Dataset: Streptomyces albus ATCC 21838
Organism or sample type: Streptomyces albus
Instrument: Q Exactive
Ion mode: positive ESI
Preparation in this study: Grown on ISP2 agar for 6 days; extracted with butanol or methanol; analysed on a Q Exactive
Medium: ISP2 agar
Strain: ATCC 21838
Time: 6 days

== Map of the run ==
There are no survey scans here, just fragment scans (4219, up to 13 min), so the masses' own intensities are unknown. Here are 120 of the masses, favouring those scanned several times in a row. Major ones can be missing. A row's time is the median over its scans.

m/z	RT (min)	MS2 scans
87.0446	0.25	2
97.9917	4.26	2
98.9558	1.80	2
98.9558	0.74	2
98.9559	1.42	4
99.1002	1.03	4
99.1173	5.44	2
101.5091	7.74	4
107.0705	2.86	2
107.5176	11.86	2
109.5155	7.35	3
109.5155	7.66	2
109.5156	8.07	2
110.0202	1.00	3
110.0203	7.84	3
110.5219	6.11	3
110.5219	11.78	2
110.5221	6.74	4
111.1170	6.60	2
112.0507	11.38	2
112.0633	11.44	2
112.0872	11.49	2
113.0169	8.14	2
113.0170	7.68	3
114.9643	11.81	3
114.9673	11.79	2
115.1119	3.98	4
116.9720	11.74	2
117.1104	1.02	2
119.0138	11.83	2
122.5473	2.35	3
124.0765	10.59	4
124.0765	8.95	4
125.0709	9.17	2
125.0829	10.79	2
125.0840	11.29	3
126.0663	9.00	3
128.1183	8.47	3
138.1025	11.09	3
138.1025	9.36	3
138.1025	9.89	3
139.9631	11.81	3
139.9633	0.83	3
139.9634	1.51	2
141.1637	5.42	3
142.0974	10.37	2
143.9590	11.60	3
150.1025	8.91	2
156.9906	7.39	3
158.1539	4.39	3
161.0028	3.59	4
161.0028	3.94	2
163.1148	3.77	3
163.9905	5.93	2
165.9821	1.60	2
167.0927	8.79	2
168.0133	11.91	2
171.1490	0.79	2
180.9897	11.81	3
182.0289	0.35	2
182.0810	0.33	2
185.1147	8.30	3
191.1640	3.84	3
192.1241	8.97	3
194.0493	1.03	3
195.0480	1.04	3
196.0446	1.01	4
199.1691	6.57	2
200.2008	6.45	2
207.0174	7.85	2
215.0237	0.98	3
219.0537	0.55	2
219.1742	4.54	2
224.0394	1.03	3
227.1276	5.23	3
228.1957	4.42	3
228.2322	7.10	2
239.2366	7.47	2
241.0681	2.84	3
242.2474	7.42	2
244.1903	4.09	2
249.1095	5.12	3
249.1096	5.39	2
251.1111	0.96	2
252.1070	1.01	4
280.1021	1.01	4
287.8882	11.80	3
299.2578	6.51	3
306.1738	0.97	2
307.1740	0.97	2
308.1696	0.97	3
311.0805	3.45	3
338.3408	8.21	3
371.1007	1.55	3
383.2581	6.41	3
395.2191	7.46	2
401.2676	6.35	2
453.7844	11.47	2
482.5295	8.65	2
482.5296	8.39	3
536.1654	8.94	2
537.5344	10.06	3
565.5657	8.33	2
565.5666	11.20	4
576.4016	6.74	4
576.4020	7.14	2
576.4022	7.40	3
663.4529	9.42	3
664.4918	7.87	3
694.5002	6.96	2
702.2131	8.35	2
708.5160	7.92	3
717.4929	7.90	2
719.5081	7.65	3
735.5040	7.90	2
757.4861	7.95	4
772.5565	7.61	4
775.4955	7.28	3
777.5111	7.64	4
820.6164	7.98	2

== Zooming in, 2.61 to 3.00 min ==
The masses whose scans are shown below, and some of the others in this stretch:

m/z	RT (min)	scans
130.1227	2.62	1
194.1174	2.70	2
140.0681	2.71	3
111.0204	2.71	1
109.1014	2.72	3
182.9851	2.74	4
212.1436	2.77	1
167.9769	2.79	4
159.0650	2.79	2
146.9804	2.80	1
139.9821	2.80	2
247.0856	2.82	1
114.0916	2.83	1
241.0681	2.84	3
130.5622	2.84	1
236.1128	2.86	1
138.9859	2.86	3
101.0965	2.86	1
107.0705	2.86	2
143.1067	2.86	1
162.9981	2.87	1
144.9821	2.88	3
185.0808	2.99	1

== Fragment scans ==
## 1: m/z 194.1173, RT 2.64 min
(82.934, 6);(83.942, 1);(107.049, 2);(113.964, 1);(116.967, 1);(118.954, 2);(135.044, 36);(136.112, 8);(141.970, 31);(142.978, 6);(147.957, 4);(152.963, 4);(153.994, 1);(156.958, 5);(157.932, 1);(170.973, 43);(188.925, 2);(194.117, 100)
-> Ion formula C11H16NO2+; adduct and structure open. A better scan would help confirm this.

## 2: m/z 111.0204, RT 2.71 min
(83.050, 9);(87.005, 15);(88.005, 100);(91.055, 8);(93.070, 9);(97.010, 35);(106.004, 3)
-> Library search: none. No formula scored well.

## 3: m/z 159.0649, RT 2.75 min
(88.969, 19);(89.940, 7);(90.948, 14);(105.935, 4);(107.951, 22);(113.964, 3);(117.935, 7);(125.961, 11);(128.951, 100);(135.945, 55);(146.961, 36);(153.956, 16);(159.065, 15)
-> Reads as inorganic or metal-containing ion.

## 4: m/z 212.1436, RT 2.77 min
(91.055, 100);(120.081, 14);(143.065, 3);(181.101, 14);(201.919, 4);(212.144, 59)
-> [M+H]+ of C15H17N; a weak lead is dibemethine, CN(Cc1ccccc1)Cc1ccccc1 or something close to it.
Peak formulas, by exact mass:
- 91.055: C7H7+ (C8H11N lost)
- 120.081: C8H10N+ (C7H8 lost)
- 181.101: C14H13+ (CH5N lost)
- 212.144: C15H18N+ (precursor)
Possible structures for C15H17N [M+H]+ (probability):
- dibemethine, CN(Cc1ccccc1)Cc1ccccc1: 0.46
- none of these: 0.54

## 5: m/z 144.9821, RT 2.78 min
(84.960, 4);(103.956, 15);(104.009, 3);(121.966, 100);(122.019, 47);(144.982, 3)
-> Reads as inorganic or metal-containing ion.

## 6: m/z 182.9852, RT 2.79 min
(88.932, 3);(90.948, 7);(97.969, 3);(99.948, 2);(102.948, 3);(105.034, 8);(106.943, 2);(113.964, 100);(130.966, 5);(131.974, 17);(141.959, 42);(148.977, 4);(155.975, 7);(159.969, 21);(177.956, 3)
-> Reads as inorganic or metal-containing ion.

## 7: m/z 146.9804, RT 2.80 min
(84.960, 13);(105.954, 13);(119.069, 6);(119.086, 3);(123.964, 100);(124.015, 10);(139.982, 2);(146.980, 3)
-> Reads as inorganic or metal-containing ion. A better scan would help confirm this.

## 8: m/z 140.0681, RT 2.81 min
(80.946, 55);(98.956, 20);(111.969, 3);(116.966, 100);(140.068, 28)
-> Reads as inorganic or metal-containing ion. A better scan would help confirm this.

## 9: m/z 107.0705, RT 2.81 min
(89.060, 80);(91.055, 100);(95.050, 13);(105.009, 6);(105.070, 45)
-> Best ion formula, uncertain: C4H11O3+. A better scan would help confirm this.

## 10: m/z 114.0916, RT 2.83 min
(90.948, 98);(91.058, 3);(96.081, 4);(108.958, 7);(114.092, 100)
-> Best ion formula, uncertain: C6H12NO+.

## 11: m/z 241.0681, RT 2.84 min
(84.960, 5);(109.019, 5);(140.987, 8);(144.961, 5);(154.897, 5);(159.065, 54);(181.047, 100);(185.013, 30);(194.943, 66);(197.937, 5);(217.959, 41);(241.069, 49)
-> [M+Na]+ of C9H14O6; best candidate, uncertain: triacetin, CC(=O)OCC(COC(C)=O)OC(C)=O. Another ion of the same compound would help confirm this.
Peak formulas, by exact mass:
- 159.065: C7H11O4+ (C2H3NaO2 lost)
- 181.047: C7H10NaO4+ (C2H4O2 lost)
- 241.069: C9H14NaO6+ (precursor)

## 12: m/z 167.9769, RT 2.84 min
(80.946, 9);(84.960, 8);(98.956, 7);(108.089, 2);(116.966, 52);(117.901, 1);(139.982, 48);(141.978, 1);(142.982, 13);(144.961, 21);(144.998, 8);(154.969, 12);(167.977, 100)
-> Reads as inorganic or metal-containing ion.

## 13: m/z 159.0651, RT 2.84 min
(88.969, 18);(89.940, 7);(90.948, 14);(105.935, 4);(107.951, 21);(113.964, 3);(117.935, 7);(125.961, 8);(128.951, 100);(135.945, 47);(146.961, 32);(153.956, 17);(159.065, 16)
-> Best ion formula, uncertain: C7H11O4+. Possibly formed in the source. Much of the strong signal is not assigned to this ion.

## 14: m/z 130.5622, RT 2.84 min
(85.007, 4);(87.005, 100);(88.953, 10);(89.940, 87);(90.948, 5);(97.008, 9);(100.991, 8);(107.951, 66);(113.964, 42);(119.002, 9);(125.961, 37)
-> Reads as inorganic or metal-containing ion.

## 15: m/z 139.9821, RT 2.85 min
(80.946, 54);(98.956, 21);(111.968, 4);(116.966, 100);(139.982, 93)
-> Reads as inorganic or metal-containing ion.

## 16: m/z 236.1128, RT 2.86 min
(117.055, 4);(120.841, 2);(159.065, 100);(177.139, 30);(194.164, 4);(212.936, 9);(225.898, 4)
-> Elutes with scan 11, and together they fit one molecule, C9H14O6, as [M+Na]+ there and [M+NH4]+ here. [M+NH4]+ of C9H14O6; best candidate, uncertain: triacetin, CC(=O)OCC(COC(C)=O)OC(C)=O.
Peak formulas, by exact mass:
- 117.055: C5H9O3+ (C4H9NO3 lost)
- 159.065: C7H11O4+ (C2H7NO2 lost)
Possible structures for C9H14O6 [M+NH4]+ (probability):
- triacetin, CC(=O)OCC(COC(C)=O)OC(C)=O: 0.56
- none of these: 0.44

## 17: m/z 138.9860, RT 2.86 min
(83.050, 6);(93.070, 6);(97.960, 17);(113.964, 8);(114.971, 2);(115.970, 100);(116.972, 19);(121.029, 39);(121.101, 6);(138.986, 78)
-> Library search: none. No formula scored well.

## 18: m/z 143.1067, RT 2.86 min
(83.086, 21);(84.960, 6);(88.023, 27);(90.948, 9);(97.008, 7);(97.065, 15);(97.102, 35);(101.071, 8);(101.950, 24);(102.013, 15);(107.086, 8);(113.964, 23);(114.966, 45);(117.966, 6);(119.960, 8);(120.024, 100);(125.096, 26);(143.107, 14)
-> Likely formula C8H14O2 ([M+H]+, ion C8H15O2+). Much of the strong signal is not assigned to this ion.

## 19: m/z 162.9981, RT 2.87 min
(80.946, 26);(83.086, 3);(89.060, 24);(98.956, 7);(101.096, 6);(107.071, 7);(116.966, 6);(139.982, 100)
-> Reads as inorganic or metal-containing ion.

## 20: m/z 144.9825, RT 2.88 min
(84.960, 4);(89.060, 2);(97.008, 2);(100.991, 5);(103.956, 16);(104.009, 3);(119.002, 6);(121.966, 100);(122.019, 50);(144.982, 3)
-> Reads as inorganic or metal-containing ion.

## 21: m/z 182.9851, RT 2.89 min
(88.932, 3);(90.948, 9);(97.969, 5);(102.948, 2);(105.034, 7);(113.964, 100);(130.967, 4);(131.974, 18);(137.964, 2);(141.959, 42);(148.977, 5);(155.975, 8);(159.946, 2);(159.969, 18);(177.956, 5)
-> Reads as inorganic or metal-containing ion.

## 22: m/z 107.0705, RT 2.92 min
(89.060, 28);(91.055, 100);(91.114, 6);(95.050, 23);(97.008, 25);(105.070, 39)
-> Likely formula C4H10O3 ([M+H]+, ion C4H11O3+).

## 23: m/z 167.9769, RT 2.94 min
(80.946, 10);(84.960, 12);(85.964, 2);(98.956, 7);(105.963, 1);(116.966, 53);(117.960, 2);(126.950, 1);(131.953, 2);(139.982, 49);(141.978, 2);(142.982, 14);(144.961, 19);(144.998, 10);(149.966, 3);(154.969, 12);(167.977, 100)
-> Reads as inorganic or metal-containing ion.

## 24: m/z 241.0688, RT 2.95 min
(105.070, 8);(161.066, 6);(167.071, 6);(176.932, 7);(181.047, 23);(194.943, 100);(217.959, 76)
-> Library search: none. No formula scored well. Mass differences fit C2H4O2 to 181.047. Small ions: 105.070 C8H9+.

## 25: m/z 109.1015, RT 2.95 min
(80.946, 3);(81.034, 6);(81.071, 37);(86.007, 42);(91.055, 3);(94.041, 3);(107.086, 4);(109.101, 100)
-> Best ion formula, uncertain: C8H13+. A better scan would help confirm this.

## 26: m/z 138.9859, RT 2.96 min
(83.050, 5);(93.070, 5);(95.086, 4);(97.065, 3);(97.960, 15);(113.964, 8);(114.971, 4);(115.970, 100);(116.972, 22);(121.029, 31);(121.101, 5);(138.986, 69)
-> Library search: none. No formula scored well.

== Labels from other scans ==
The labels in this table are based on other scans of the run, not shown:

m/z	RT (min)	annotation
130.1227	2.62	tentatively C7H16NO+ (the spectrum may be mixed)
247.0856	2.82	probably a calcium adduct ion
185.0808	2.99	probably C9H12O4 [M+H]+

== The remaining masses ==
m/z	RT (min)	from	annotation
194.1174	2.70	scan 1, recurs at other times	probably C11H16NO2+ (perhaps background, or a peak's tail)
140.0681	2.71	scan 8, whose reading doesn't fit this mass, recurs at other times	unassigned (perhaps background, or a peak's tail)
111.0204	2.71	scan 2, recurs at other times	unassigned (perhaps background, or a peak's tail)
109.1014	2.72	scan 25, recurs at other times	tentatively C8H13+ (perhaps background, or a peak's tail)
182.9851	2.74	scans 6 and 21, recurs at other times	probably an inorganic or metal-containing ion (perhaps background, or a peak's tail)
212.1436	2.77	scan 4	tentatively dibemethine or an isomer, C15H17N [M+H]+
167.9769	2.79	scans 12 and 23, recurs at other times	probably an inorganic or metal-containing ion (perhaps background, or a peak's tail)
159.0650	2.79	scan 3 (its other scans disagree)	probably an inorganic or metal-containing ion
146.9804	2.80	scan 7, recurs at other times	probably an inorganic or metal-containing ion (perhaps background, or a peak's tail)
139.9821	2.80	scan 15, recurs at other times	probably an inorganic or metal-containing ion (perhaps background, or a peak's tail)
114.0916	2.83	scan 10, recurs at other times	tentatively C6H12NO+ (perhaps background, or a peak's tail)
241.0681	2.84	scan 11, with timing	probably [M+Na]+ of the molecule that gives 236.1128 (tentatively triacetin)
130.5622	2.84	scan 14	probably an inorganic or metal-containing ion
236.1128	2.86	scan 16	tentatively triacetin, C9H14O6 [M+NH4]+
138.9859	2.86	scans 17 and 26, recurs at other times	unassigned (perhaps background, or a peak's tail)
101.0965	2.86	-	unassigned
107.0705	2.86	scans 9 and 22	probably C4H10O3 [M+H]+
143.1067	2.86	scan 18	probably C8H14O2 [M+H]+ (the spectrum may be mixed)
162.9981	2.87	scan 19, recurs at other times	probably an inorganic or metal-containing ion (perhaps background, or a peak's tail)
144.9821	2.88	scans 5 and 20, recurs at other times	probably an inorganic or metal-containing ion (perhaps background, or a peak's tail)

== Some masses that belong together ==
- At 2.86 min, 2 masses probably come from one molecule, tentatively triacetin (C9H14O6): 236.1128 [M+NH4]+ and 241.0681 [M+Na]+.